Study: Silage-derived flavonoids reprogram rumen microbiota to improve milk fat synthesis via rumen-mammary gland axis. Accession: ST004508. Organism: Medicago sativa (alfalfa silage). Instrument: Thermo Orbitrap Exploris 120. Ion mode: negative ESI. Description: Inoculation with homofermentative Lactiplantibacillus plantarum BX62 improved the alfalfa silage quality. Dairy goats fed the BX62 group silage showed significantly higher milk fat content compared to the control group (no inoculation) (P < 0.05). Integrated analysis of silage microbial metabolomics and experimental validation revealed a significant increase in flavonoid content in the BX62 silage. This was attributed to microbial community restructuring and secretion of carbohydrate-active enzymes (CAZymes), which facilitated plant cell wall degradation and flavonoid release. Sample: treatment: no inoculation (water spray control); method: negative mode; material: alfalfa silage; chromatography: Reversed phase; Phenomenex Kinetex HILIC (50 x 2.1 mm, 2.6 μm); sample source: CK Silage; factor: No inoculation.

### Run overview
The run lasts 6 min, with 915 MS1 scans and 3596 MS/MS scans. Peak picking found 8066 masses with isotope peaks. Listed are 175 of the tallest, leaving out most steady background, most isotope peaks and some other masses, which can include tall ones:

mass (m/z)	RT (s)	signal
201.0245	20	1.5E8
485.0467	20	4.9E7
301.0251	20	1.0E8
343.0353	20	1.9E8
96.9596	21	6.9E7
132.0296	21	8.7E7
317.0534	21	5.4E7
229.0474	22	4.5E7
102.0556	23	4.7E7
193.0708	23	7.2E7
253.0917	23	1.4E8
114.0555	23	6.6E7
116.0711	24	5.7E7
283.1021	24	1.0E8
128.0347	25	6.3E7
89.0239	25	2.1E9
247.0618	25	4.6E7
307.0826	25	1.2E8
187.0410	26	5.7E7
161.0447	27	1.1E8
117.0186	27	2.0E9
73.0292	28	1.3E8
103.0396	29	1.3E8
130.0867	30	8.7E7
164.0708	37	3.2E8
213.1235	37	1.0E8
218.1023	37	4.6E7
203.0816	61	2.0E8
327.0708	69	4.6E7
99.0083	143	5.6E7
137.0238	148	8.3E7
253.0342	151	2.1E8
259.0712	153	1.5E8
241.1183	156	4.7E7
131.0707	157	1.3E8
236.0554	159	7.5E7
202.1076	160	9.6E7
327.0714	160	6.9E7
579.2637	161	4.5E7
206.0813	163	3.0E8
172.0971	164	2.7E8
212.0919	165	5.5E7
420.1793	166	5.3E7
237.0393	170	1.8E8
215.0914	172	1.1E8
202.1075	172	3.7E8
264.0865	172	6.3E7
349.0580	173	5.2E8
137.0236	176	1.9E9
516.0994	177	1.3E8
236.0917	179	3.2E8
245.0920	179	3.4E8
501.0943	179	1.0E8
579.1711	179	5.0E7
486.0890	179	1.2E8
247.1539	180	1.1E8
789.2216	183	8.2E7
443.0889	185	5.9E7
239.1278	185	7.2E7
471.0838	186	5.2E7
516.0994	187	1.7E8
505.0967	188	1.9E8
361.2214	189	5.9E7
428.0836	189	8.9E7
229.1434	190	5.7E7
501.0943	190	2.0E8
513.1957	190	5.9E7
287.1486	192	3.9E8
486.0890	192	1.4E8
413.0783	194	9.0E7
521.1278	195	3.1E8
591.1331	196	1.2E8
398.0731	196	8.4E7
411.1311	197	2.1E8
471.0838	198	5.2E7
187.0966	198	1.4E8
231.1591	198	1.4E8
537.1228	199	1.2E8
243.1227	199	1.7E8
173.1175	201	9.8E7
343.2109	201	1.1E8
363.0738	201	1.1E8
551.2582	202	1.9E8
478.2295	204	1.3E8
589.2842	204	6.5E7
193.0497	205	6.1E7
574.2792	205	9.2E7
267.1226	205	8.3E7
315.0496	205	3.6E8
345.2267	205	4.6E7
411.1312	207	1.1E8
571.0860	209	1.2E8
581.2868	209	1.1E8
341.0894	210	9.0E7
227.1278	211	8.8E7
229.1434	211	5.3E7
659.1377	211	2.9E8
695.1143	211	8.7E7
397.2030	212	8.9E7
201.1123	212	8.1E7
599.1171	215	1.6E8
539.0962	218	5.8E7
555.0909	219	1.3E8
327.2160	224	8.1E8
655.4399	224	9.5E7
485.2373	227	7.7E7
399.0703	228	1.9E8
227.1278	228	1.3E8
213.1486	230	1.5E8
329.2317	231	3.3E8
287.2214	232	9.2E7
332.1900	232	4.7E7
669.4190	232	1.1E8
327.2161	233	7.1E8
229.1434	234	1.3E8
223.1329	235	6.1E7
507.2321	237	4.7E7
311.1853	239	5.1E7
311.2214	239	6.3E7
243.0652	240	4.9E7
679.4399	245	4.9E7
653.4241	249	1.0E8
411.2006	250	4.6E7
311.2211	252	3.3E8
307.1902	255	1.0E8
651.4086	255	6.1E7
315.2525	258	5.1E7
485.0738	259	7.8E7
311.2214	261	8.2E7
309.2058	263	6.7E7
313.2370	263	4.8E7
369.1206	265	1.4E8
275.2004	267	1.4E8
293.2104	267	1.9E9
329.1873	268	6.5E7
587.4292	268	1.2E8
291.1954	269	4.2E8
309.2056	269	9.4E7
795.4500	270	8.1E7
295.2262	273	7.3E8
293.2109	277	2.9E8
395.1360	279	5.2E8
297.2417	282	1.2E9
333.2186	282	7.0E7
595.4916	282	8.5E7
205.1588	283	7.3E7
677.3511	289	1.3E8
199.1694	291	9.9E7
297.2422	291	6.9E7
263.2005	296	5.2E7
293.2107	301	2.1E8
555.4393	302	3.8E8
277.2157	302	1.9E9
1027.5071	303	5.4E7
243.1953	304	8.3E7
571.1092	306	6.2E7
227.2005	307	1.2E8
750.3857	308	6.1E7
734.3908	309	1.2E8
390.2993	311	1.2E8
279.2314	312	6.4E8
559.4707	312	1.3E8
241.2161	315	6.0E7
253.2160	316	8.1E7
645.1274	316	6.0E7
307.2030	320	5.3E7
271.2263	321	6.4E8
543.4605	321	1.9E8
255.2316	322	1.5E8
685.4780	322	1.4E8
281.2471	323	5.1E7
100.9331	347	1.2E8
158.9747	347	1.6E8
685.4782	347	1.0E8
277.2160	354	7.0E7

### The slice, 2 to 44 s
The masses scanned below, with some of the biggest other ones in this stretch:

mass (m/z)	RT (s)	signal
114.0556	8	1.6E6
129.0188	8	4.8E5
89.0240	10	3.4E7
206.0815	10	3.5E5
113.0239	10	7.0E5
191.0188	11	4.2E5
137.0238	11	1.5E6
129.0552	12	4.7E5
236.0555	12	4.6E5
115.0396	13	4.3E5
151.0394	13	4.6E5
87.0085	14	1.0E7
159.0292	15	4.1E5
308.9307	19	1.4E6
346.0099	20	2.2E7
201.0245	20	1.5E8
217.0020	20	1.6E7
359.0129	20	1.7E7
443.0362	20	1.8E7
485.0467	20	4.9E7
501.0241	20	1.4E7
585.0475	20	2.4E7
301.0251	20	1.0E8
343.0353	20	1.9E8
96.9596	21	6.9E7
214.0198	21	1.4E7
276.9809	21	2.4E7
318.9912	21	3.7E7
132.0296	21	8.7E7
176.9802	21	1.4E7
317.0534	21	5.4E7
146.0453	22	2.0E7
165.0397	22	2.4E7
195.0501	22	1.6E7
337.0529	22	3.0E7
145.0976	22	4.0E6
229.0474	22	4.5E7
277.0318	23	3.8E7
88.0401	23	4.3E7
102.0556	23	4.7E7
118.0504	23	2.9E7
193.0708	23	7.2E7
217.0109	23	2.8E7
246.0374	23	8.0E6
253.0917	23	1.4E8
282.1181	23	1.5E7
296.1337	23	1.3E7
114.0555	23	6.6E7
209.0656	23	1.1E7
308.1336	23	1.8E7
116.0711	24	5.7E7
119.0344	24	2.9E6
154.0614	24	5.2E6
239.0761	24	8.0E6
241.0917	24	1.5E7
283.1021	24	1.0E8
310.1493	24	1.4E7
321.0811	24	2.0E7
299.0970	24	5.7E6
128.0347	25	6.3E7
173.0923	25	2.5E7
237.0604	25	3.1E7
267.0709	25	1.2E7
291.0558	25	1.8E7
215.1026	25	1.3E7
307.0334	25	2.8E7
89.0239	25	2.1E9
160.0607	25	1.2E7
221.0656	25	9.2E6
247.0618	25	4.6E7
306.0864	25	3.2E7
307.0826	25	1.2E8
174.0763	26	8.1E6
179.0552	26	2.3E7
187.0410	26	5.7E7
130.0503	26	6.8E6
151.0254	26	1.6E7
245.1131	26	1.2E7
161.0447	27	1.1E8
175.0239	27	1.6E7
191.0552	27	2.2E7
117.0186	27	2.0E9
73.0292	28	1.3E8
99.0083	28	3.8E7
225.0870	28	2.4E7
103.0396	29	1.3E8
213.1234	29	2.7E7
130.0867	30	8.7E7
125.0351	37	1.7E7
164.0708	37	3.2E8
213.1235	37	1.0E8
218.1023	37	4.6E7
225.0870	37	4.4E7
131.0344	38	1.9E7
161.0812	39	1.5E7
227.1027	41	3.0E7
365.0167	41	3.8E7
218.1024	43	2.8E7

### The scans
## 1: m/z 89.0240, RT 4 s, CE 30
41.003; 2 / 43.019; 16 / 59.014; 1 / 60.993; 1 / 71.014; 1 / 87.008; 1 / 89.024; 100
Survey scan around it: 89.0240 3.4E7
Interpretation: Ion formula C3H5O3-; adduct and structure open. Confidence 1.00.
Peak assignments:
- 89.024 = C3H5O3- (precursor)
- 71.014 = C3H3O2-
- 60.993 = CHO3-
- 59.014 = C2H3O2-
- 43.019 = C2H3O-
- 41.003 = C2HO-

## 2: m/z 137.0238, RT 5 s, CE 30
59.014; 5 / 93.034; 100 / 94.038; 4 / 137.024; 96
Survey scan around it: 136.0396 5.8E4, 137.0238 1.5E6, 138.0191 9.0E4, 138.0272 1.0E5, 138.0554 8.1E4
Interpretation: Ion formula C7H5O3-; adduct and structure open. Confidence 1.00.
Peak assignments:
- 137.024 = C7H5O3- (precursor)
- 93.034 = C6H5O-

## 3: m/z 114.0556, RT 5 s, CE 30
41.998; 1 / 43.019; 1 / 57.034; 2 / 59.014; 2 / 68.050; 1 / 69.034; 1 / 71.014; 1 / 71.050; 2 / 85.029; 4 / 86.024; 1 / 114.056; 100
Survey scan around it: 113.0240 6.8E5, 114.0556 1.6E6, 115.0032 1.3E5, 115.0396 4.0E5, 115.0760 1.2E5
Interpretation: Ion formula C5H8NO2-; adduct and structure open. Confidence 1.00. Likely class: Carboxylic acids and derivatives.
Peak assignments:
- 114.056 = C5H8NO2- (precursor)
- 86.024 = C3H4NO2-
- 85.029 = C4H5O2-
- 71.050 = C4H7O-
- 71.014 = C3H3O2-
- 69.034 = C4H5O-
- 68.050 = C4H6N-
- 59.014 = C2H3O2-
- 57.034 = C3H5O-
- 43.019 = C2H3O-
- 41.998 = CNO-

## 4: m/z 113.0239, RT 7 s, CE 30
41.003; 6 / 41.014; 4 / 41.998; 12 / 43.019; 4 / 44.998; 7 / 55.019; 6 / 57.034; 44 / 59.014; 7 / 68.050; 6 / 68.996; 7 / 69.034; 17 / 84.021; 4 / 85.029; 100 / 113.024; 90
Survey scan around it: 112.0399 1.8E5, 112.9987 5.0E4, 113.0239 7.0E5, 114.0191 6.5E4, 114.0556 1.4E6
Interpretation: Likely formula C5H6O3 ([M-H]-, ion C5H5O3-). Confidence 0.99.
Possible structures for C5H6O3 [M-H]- (probability):
- 0.20 CC1=C(O)C(=O)CO1
- 0.12 2-hydroxypent-2-enedial, O=CCC=C(O)C=O
- 0.04 2-hydroxy-5-methylfuran-3-one, CC1=CC(=O)C(O)O1
- 0.64 none of these
Peak assignments:
- 113.024 = C5H5O3- (precursor)
- 85.029 = C4H5O2-
- 69.034 = C4H5O-
- 59.014 = C2H3O2-
- 57.034 = C3H5O-
- 55.019 = C3H3O-
- 44.998 = CHO2-
- 43.019 = C2H3O-
- 41.003 = C2HO-

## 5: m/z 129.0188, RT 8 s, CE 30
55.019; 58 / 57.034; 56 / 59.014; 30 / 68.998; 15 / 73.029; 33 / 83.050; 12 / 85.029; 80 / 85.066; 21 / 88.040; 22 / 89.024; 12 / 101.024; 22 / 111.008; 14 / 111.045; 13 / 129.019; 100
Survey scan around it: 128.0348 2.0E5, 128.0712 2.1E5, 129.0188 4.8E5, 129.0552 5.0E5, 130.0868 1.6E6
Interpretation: Ion formula C5H5O4-; adduct and structure open. Confidence 0.99.
Peak assignments:
- 129.019 = C5H5O4- (precursor)
- 111.008 = C5H3O3-
- 101.024 = C4H5O3-
- 85.029 = C4H5O2-
- 73.029 = C3H5O2-
- 68.998 = C3HO2-
- 59.014 = C2H3O2-
- 57.034 = C3H5O-
- 55.019 = C3H3O-

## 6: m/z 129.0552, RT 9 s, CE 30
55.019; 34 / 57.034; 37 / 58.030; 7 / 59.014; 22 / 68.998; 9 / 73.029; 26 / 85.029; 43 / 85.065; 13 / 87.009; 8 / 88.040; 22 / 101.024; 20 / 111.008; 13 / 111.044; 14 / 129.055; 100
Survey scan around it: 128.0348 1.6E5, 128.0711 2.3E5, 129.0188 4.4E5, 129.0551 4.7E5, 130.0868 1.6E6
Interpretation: Ion formula C6H9O3-; adduct and structure open. Confidence 1.00.
Peak assignments:
- 129.055 = C6H9O3- (precursor)
- 111.044 = C6H7O2-
- 101.024 = C4H5O3-
- 87.009 = C3H3O3-
- 85.065 = C5H9O-
- 85.029 = C4H5O2-
- 73.029 = C3H5O2-
- 68.998 = C3HO2-
- 59.014 = C2H3O2-
- 57.034 = C3H5O-
- 55.019 = C3H3O-

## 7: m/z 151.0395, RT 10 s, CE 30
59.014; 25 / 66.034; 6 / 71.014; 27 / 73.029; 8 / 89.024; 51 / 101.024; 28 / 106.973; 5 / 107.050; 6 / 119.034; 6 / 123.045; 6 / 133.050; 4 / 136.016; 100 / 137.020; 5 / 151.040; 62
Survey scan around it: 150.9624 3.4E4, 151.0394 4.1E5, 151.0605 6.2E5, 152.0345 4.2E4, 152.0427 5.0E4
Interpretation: Ion formula C8H7O3-; adduct and structure open. Confidence 1.00.
Peak assignments:
- 151.040 = C8H7O3- (precursor)
- 136.016 = C7H4O3-•
- 123.045 = C7H7O2-
- 107.050 = C7H7O-
- 101.024 = C4H5O3-
- 71.014 = C3H3O2-
- 59.014 = C2H3O2-

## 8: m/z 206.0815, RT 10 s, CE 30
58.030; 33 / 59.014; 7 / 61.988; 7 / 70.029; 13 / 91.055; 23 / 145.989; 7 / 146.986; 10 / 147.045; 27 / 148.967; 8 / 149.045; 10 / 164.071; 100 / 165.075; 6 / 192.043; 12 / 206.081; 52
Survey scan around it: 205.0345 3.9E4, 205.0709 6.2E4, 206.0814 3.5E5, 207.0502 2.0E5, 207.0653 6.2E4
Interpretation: Ion formula C11H12NO3-; adduct and structure open. Confidence 1.00. Likely class: Carboxylic acids and derivatives.
Peak assignments:
- 206.081 = C11H12NO3- (precursor)
- 164.071 = C9H10NO2-
- 147.045 = C9H7O2-
- 91.055 = C7H7-
- 70.029 = C3H4NO-
- 59.014 = C2H3O2-
- 58.030 = C2H4NO-

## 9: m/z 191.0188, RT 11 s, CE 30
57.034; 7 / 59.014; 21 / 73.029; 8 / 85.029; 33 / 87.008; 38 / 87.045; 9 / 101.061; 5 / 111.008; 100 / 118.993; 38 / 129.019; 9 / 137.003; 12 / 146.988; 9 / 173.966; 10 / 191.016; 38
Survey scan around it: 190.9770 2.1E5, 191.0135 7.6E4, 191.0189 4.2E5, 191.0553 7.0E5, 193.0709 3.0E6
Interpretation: Ion formula C6H7O7-; adduct and structure open. Confidence 1.00.
Peak assignments:
- 129.019 = C5H5O4-
- 111.008 = C5H3O3-
- 87.008 = C3H3O3-
- 85.029 = C4H5O2-
- 73.029 = C3H5O2-
- 59.014 = C2H3O2-
- 57.034 = C3H5O-

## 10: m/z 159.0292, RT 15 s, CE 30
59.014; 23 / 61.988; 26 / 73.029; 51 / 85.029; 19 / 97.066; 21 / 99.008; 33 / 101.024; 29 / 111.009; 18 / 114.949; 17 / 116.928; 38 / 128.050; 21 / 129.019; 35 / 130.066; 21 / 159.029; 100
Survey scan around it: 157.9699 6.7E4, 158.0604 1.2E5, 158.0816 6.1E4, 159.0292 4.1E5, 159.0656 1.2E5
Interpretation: Ion formula C6H7O5-; adduct and structure open. Confidence 1.00.
Peak assignments:
- 159.029 = C6H7O5- (precursor)
- 129.019 = C5H5O4-
- 111.009 = C5H3O3-
- 101.024 = C4H5O3-
- 99.008 = C4H3O3-
- 85.029 = C4H5O2-
- 73.029 = C3H5O2-
- 59.014 = C2H3O2-

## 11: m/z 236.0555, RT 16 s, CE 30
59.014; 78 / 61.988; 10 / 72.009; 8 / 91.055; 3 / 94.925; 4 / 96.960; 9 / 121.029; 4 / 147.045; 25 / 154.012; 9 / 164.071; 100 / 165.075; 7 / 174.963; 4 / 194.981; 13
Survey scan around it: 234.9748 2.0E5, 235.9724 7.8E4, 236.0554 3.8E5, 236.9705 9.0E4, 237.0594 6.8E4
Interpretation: [M-H]- of C11H11NO5; a weak lead is N-(carboxycarbonyl)-phenylalanine, O=C(O)C(=O)NC(Cc1ccccc1)C(=O)O or something close to it. Confidence 0.52. Likely class: Carboxylic acids and derivatives.
Possible structures for C11H11NO5 [M-H]- (probability):
- 0.44 N-(carboxycarbonyl)-phenylalanine, O=C(O)C(=O)NC(Cc1ccccc1)C(=O)O
- 0.56 none of these
Peak assignments:
- 164.071 = C9H10NO2-
- 147.045 = C9H7O2-
- 72.009 = C2H2NO2-
- 59.014 = C2H3O2-

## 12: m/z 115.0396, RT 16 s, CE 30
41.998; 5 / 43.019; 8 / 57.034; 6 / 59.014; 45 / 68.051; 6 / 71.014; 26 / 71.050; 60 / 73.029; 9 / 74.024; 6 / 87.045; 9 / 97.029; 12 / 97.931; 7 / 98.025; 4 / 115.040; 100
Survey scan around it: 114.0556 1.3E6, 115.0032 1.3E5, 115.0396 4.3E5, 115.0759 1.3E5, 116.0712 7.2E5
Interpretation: Likely formula C5H8O3 ([M-H]-, ion C5H7O3-). Confidence 0.92.
Possible structures for C5H8O3 [M-H]- (probability):
- 0.17 5-oxopentanoate, O=CCCCC(=O)O
- 0.83 none of these
Peak assignments:
- 115.040 = C5H7O3- (precursor)
- 97.029 = C5H5O2-
- 87.045 = C4H7O2-
- 73.029 = C3H5O2-
- 71.050 = C4H7O-
- 71.014 = C3H3O2-
- 59.014 = C2H3O2-
- 57.034 = C3H5O-
- 43.019 = C2H3O-

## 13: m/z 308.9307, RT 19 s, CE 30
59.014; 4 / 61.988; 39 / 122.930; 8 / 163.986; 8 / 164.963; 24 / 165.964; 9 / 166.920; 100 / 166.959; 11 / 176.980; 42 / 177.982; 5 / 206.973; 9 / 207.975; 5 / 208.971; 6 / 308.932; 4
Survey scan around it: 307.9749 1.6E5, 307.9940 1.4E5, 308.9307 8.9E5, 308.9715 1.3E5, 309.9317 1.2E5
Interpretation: Reads as inorganic or metal-containing ion. Confidence 0.65.

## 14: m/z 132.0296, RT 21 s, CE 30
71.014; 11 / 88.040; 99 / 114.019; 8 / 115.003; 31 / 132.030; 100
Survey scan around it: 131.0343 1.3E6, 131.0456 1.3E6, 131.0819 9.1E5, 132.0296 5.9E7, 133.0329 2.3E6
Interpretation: Best structure, with high confidence: Aspartic acid, NC(CC(=O)O)C(=O)O (C4H7NO4, [M-H]-). Confidence 0.97. Likely class: Carboxylic acids and derivatives.
Possible structures for C4H7NO4 [M-H]- (probability):
- 0.97 Aspartic acid, NC(CC(=O)O)C(=O)O
- 0.03 none of these
Peak assignments:
- 132.030 = C4H6NO4- (precursor)
- 115.003 = C4H3O4-
- 114.019 = C4H4NO3-
- 88.040 = C3H6NO2-
- 71.014 = C3H3O2-

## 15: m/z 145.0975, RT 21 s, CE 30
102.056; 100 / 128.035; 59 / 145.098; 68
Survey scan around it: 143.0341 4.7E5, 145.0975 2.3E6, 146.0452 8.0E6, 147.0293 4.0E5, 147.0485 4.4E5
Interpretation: Likely formula C6H14N2O2 ([M-H]-, ion C6H13N2O2-). Confidence 0.94. Likely class: Carboxylic acids and derivatives.
Peak assignments:
- 145.098 = C6H13N2O2- (precursor)
- 102.056 = C4H8NO2-

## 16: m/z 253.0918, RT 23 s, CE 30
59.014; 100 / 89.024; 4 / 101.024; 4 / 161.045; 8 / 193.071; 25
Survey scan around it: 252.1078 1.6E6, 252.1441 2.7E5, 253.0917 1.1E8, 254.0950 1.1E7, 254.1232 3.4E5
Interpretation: Ion formula C9H17O8-; adduct and structure open. Confidence 1.00. Likely class: Organooxygen compounds.
Peak assignments:
- 193.071 = C7H13O6-
- 161.045 = C6H9O5-
- 101.024 = C4H5O3-
- 89.024 = C3H5O3-
- 59.014 = C2H3O2-

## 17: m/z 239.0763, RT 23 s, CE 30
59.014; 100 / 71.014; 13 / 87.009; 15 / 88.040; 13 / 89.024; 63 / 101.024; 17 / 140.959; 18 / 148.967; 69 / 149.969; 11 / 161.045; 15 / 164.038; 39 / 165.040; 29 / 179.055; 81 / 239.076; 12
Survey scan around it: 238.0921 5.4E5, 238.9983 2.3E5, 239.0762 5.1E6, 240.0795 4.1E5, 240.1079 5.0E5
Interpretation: Elutes with scan 16, and together they fit one molecule, C7H14O6, as [M+CH3COO]- there and [M+HCOO]- here. That would make the ion C8H15O8-.
Peak assignments:
- 239.076 = C8H15O8- (precursor)
- 179.055 = C6H11O6-
- 165.040 = C5H9O6-
- 161.045 = C6H9O5-
- 101.024 = C4H5O3-
- 89.024 = C3H5O3-
- 87.009 = C3H3O3-
- 71.014 = C3H3O2-
- 59.014 = C2H3O2-

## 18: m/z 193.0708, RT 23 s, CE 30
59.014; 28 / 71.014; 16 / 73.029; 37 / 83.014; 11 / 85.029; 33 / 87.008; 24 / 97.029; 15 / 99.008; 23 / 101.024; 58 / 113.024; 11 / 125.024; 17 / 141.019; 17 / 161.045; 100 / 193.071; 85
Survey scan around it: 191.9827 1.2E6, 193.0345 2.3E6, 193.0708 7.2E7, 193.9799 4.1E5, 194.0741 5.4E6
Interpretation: Appears at about the same time as scan 16, and together they fit one molecule, C7H14O6, as [M+CH3COO]- there and [M-H]- here. Formula C7H14O6, ion [M-H]-. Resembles Quebrachitol (COC1C(O)C(O)C(O)C(O)C1O) but not peak for peak; possibly an isomer. Class: Organic oxygen compounds / Organooxygen compounds.
Peak assignments:
- 193.071 = C7H13O6- (precursor)
- 161.045 = C6H9O5-
- 141.019 = C6H5O4-
- 125.024 = C6H5O3-
- 113.024 = C5H5O3-
- 101.024 = C4H5O3-
- 99.008 = C4H3O3-
- 97.029 = C5H5O2-
- 87.008 = C3H3O3-
- 85.029 = C4H5O2-
- 83.014 = C4H3O2-
- 73.029 = C3H5O2-
- 71.014 = C3H3O2-
- 59.014 = C2H3O2-

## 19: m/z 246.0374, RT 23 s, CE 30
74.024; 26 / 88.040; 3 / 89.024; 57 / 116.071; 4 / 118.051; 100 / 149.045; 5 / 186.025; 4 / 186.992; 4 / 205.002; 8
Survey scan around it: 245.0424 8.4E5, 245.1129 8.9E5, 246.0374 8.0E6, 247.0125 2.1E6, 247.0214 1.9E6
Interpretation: Level 4: C5H13NO8P-.
Peak assignments:
- 149.045 = C5H9O5-
- 118.051 = C4H8NO3-
- 116.071 = C5H10NO2-
- 89.024 = C3H5O3-
- 74.024 = C2H4NO2-

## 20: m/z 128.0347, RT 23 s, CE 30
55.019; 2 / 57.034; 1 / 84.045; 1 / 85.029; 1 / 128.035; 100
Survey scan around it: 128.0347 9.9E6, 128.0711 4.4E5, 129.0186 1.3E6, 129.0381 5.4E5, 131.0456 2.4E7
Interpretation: Likely formula C5H7NO3 ([M-H]-, ion C5H6NO3-). Confidence 0.99.
Possible structures for C5H7NO3 [M-H]- (probability):
- 0.10 dimethadione, CC1(C)OC(=O)N=C1O
- 0.10 5-methyl-1,3-oxazinane-2,4-dione, CC1COC(=O)NC1=O
- 0.06 Pyroglutamic acid, O=C1CCC(C(=O)O)N1
- 0.03 CC1NC(=O)C(O)=C1O (in silico)
- 0.03 CC1CNC(=O)OC1=O (in silico)
- 0.68 none of these
Peak assignments:
- 128.035 = C5H6NO3- (precursor)
- 85.029 = C4H5O2-
- 84.045 = C4H6NO-
- 57.034 = C3H5O-
- 55.019 = C3H3O-

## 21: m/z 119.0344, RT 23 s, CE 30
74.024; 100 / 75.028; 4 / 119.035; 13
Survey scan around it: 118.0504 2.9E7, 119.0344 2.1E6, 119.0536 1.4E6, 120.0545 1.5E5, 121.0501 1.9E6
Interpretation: Ion formula C4H7O4-; adduct and structure open. Some main peaks are unassigned, so the spectrum may be mixed.

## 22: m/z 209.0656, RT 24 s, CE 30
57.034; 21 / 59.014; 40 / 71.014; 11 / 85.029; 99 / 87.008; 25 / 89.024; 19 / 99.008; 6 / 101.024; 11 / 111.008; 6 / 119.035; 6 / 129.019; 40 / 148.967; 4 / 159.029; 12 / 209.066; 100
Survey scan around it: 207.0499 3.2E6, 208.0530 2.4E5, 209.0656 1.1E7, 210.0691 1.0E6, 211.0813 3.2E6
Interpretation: Ion formula C7H13O7-; adduct and structure open. Confidence 1.00.
Peak assignments:
- 209.066 = C7H13O7- (precursor)
- 159.029 = C6H7O5-
- 129.019 = C5H5O4-
- 119.035 = C4H7O4-
- 111.008 = C5H3O3-
- 101.024 = C4H5O3-
- 99.008 = C4H3O3-
- 89.024 = C3H5O3-
- 87.008 = C3H3O3-
- 85.029 = C4H5O2-
- 71.014 = C3H3O2-
- 59.014 = C2H3O2-
- 57.034 = C3H5O-

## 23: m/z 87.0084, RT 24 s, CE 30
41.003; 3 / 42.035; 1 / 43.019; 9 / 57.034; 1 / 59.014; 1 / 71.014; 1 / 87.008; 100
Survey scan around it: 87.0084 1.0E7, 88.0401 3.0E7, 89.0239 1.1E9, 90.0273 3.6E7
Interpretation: Ion formula C3H3O3-; adduct and structure open. Confidence 1.00.
Peak assignments:
- 87.008 = C3H3O3- (precursor)
- 59.014 = C2H3O2-
- 43.019 = C2H3O-
- 41.003 = C2HO-

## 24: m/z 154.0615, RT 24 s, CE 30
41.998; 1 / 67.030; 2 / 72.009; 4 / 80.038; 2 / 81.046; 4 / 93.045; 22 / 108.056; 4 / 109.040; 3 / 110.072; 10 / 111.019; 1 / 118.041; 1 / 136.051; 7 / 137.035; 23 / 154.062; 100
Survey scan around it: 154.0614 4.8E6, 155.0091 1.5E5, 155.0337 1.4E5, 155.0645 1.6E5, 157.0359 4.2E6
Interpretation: Putatively histidine (C6H9N3O2, [M-H]-): NC(Cc1cnc[nH]1)C(=O)O. Class: Organic acids and derivatives / Carboxylic acids and derivatives.
Peak assignments:
- 154.062 = C6H8N3O2- (precursor)
- 137.035 = C6H5N2O2-
- 136.051 = C6H6N3O-
- 110.072 = C5H8N3-
- 109.040 = C5H5N2O-
- 108.056 = C5H6N3-
- 93.045 = C5H5N2-
- 81.046 = C4H5N2- (*Cc1cnc[nH]1)
- 80.038 = C4H4N2-•
- 72.009 = C2H2NO2-
- 67.030 = C3H3N2-
- 41.998 = CNO-

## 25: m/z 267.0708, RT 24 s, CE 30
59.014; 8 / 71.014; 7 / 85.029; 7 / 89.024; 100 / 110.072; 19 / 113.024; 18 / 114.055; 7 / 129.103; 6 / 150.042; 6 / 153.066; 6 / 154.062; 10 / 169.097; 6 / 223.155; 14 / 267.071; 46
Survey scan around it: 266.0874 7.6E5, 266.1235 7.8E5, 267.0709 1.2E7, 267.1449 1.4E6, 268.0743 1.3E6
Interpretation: Ion formula C9H15O9-; adduct and structure open. Confidence 0.99.
Peak assignments:
- 267.071 = C9H15O9- (precursor)
- 113.024 = C5H5O3-
- 89.024 = C3H5O3-
- 85.029 = C4H5O2-
- 71.014 = C3H3O2-
- 59.014 = C2H3O2-

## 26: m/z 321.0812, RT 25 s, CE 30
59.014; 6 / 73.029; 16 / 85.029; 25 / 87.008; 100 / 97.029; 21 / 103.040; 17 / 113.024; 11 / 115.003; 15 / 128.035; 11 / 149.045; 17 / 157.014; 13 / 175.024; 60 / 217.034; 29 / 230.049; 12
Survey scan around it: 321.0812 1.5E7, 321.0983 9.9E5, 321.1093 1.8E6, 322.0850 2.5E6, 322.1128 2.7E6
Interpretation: Likely formula C12H18O10 ([M-H]-, ion C12H17O10-). Confidence 0.78.
Possible structures for C12H18O10 [M-H]- (probability):
- 0.08 CC(O)C(O)C(O)C(C=O)OC1OC(C(=O)O)=CC(O)C1O
- 0.07 Lepidimoic acid, CC1OC(O)C(OC2OC(C(=O)O)=CC(O)C2O)C(O)C1O
- 0.04 CC(O)C1OC(O)C(OC2OC(C(=O)O)=CC(O)C2O)C1O
- 0.81 none of these
Peak assignments:
- 217.034 = C8H9O7-
- 175.024 = C6H7O6-
- 157.014 = C6H5O5-
- 149.045 = C5H9O5-
- 115.003 = C4H3O4-
- 113.024 = C5H5O3-
- 103.040 = C4H7O3-
- 97.029 = C5H5O2-
- 87.008 = C3H3O3-
- 85.029 = C4H5O2-
- 73.029 = C3H5O2-
- 59.014 = C2H3O2-

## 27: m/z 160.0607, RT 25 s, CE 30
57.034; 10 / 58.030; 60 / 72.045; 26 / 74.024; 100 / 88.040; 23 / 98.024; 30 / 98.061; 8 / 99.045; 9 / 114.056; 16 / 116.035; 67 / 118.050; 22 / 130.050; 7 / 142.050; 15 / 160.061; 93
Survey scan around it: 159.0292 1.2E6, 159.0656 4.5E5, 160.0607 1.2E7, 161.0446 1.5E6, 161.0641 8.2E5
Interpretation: Ion formula C6H10NO4-; adduct and structure open. Confidence 1.00.
Peak assignments:
- 160.061 = C6H10NO4- (precursor)
- 142.050 = C6H8NO3-
- 130.050 = C5H8NO3-
- 118.050 = C4H8NO3-
- 116.035 = C4H6NO3-
- 114.056 = C5H8NO2-
- 99.045 = C5H7O2-
- 98.061 = C5H8NO-
- 98.024 = C4H4NO2-
- 88.040 = C3H6NO2-
- 74.024 = C2H4NO2-
- 72.045 = C3H6NO-
- 58.030 = C2H4NO-
- 57.034 = C3H5O-

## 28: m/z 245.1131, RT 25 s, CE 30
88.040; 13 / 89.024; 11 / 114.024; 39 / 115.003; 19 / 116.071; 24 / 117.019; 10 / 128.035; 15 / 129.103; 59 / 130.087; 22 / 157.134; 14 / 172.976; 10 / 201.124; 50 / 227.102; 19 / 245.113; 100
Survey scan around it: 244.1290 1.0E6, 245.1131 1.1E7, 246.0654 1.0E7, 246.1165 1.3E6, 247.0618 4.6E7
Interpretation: Likely formula C10H18N2O5 ([M-H]-, ion C10H17N2O5-). Confidence 1.00. Likely class: Carboxylic acids and derivatives.
Peak assignments:
- 245.113 = C10H17N2O5- (precursor)
- 227.102 = C10H15N2O4-
- 201.124 = C9H17N2O3-
- 157.134 = C8H17N2O-
- 130.087 = C6H12NO2-
- 129.103 = C6H13N2O-
- 128.035 = C5H6NO3-
- 117.019 = C4H5O4-
- 116.071 = C5H10NO2-
- 115.003 = C4H3O4-
- 89.024 = C3H5O3-
- 88.040 = C3H6NO2-

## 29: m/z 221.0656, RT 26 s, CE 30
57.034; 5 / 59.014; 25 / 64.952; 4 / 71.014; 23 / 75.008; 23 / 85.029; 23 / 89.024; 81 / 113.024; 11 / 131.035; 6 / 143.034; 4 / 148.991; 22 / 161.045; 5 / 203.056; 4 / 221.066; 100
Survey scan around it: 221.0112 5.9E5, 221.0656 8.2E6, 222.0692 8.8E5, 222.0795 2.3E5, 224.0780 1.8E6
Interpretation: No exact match. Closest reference: Gluconic acid, O=C(O)C(O)C(O)C(O)C(O)CO ([M-H-H2O]- 177.0405), shifted by +44.0262 (+C2H4O). That gives C8H13O7-. Treat the relationship as a lead only.
Peak assignments:
- 221.066 = C8H13O7- (precursor)
- 203.056 = C8H11O6-
- 161.045 = C6H9O5-
- 143.034 = C6H7O4-
- 131.035 = C5H7O4-
- 113.024 = C5H5O3-
- 89.024 = C3H5O3-
- 85.029 = C4H5O2-
- 75.008 = C2H3O3-
- 71.014 = C3H3O2-
- 59.014 = C2H3O2-
- 57.034 = C3H5O-

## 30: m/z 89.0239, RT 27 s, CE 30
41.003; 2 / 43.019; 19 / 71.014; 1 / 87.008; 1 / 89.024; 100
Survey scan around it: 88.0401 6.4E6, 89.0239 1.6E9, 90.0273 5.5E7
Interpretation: Ion formula C3H5O3-; adduct and structure open. Confidence 1.00.
Peak assignments:
- 89.024 = C3H5O3- (precursor)
- 71.014 = C3H3O2-
- 43.019 = C2H3O-
- 41.003 = C2HO-

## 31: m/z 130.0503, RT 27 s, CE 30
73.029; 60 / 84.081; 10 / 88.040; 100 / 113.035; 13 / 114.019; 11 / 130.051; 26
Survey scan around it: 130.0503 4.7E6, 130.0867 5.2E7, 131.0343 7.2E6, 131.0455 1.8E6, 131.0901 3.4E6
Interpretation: Likely formula C5H9NO3 ([M-H]-, ion C5H8NO3-). Confidence 0.89. The spectrum may be mixed.
Possible structures for C5H9NO3 [M-H]- (probability):
- 0.36 N-acetylalanine, CC(=O)NC(C)C(=O)O
- 0.11 N-Acetyl-beta-alanine, CC(=O)NCCC(=O)O
- 0.09 2-(1-hydroxyethenylamino)propanoic acid, C=C(O)NC(C)C(=O)O
- 0.44 none of these
Peak assignments:
- 130.051 = C5H8NO3- (precursor)
- 114.019 = C4H4NO3-
- 88.040 = C3H6NO2-
- 73.029 = C3H5O2-

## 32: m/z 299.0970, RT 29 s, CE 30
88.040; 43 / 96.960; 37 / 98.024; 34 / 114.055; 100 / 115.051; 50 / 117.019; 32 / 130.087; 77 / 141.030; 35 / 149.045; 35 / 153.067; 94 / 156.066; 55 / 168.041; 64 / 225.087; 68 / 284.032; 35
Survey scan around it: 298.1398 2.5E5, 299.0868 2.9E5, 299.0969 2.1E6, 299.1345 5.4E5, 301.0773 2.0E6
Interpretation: Comes out with scan 22, and together they fit one molecule, C5H10O5, as [M+CH3COO]- there and [2M-H]- here. The ion is then C10H19O10-.

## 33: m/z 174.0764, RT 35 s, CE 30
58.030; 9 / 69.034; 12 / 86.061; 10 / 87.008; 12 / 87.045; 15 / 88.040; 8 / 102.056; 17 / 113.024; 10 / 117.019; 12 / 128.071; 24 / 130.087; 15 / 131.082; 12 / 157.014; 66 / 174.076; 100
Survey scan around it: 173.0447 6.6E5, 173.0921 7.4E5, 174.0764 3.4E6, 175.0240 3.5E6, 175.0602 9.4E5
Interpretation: Ion formula C7H12NO4-; adduct and structure open. Confidence 0.98.
Peak assignments:
- 174.076 = C7H12NO4- (precursor)
- 130.087 = C6H12NO2-
- 128.071 = C6H10NO2-
- 117.019 = C4H5O4-
- 113.024 = C5H5O3-
- 102.056 = C4H8NO2-
- 88.040 = C3H6NO2-
- 87.045 = C4H7O2-
- 87.008 = C3H3O3-
- 86.061 = C4H8NO-
- 69.034 = C4H5O-
- 58.030 = C2H4NO-

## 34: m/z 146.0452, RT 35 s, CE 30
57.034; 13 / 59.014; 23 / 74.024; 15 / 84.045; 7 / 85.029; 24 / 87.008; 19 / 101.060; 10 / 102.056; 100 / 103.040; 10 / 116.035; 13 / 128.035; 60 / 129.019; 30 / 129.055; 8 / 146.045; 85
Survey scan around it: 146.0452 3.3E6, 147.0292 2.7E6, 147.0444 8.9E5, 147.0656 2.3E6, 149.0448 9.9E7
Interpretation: Ion formula C5H8NO4-; adduct and structure open. Possibly formed in the source. Confidence 1.00.
Peak assignments:
- 146.045 = C5H8NO4- (precursor)
- 129.019 = C5H5O4-
- 128.035 = C5H6NO3-
- 116.035 = C4H6NO3-
- 103.040 = C4H7O3-
- 102.056 = C4H8NO2-
- 87.008 = C3H3O3-
- 85.029 = C4H5O2-
- 84.045 = C4H6NO-
- 74.024 = C2H4NO2-
- 59.014 = C2H3O2-
- 57.034 = C3H5O-

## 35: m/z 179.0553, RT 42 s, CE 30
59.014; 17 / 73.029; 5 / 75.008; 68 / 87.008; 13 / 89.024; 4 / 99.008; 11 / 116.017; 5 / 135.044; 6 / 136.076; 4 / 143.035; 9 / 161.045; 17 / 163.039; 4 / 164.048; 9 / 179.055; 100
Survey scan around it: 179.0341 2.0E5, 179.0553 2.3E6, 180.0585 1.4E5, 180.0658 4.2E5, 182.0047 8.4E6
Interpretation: Ion formula C6H11O6-; adduct and structure open. Confidence 1.00.
Peak assignments:
- 179.055 = C6H11O6- (precursor)
- 161.045 = C6H9O5-
- 143.035 = C6H7O4-
- 99.008 = C4H3O3-
- 89.024 = C3H5O3-
- 87.008 = C3H3O3-
- 75.008 = C2H3O3-
- 73.029 = C3H5O2-
- 59.014 = C2H3O2-

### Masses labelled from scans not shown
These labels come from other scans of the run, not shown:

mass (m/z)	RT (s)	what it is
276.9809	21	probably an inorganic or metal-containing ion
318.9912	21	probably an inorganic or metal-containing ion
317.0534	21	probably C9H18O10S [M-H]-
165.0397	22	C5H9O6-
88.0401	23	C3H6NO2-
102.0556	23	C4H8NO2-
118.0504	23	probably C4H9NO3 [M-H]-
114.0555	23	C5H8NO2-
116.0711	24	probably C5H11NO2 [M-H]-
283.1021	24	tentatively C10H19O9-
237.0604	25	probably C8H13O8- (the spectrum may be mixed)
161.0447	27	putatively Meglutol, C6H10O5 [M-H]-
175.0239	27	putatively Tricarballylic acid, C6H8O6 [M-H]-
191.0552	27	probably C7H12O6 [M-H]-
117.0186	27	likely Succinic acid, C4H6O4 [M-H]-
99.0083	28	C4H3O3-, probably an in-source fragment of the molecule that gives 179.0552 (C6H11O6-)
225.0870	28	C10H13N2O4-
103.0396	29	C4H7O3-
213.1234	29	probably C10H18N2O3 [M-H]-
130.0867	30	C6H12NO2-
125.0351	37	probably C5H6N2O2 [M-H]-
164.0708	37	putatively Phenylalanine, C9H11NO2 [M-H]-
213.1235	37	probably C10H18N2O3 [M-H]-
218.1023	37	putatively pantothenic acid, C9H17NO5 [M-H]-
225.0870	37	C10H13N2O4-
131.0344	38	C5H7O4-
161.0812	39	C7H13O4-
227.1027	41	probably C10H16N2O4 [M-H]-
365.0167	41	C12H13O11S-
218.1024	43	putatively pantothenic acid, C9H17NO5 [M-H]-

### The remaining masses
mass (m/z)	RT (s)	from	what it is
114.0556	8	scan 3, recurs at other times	C5H8NO2- (perhaps background, or a peak's tail)
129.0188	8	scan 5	C5H5O4-
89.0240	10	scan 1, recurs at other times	C3H5O3- (perhaps background, or a peak's tail)
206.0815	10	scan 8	C11H12NO3-
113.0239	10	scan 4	probably C5H6O3 [M-H]-
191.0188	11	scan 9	C6H7O7-
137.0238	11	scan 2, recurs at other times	C7H5O3- (perhaps background, or a peak's tail)
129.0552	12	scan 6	C6H9O3-
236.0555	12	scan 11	tentatively N-(carboxycarbonyl)-phenylalanine or an isomer, C11H11NO5 [M-H]-
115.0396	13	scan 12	probably C5H8O3 [M-H]-
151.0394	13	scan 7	C8H7O3-
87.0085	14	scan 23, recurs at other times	C3H3O3- (perhaps background, or a peak's tail)
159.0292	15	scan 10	C6H7O5-
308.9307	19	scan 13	probably an inorganic or metal-containing ion
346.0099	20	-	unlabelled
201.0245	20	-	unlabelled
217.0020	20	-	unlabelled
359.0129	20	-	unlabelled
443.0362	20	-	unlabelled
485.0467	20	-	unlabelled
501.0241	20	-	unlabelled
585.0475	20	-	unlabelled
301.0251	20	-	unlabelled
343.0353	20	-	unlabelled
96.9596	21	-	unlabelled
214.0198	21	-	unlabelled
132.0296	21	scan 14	Aspartic acid, C4H7NO4 [M-H]-
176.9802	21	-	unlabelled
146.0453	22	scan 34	C5H8NO4-
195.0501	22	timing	probably [M+HCOO]- of the molecule that gives 209.0656 (C5H10O5)
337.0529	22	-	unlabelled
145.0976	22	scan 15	probably C6H14N2O2 [M-H]-
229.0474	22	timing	probably [M+Cl]- of the molecule that gives 193.0708 (tentatively Quebrachitol or an isomer)
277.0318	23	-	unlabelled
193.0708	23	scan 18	tentatively Quebrachitol or an isomer, C7H14O6 [M-H]-
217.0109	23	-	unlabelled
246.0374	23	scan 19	C5H13NO8P-
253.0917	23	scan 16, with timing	probably [M+CH3COO]- of the molecule that gives 193.0708 (tentatively Quebrachitol or an isomer)
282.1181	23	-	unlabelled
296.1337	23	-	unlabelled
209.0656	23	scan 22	C7H13O7-, which with 195.0501 and 299.0970 fits [M+CH3COO]- of C5H10O5
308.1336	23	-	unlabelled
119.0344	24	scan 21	probably C4H7O4- (the spectrum may be mixed)
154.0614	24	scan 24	putatively histidine, C6H9N3O2 [M-H]-
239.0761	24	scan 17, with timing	probably [M+HCOO]- of the molecule that gives 193.0708 (tentatively Quebrachitol or an isomer)
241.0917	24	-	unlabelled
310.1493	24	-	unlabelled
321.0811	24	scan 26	probably C12H18O10 [M-H]-
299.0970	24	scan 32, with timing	probably [2M-H]- of the molecule that gives 209.0656 (C5H10O5)
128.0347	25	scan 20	probably C5H7NO3 [M-H]-
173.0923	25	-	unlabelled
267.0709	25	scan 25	C9H15O9-
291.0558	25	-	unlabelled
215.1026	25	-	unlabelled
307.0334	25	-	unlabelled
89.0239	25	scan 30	C3H5O3-
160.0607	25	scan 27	C6H10NO4-
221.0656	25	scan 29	C8H13O7-
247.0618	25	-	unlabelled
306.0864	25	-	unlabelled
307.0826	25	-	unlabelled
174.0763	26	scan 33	C7H12NO4-
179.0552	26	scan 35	C6H11O6-
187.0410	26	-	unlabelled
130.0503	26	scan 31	probably C5H9NO3 [M-H]- (the spectrum may be mixed)
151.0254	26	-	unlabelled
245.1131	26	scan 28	probably C10H18N2O5 [M-H]-
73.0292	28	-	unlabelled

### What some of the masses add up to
- At 23 s, 4 masses probably come from one molecule, tentatively Quebrachitol or an isomer (C7H14O6): 193.0708 [M-H]-, 239.0761 [M+HCOO]-, 253.0917 [M+CH3COO]- and 229.0474 [M+Cl]-.
- At 23 s, 3 masses probably come from one molecule, C5H10O5: 209.0656 [M+CH3COO]-, 195.0501 [M+HCOO]- and 299.0970 [2M-H]-.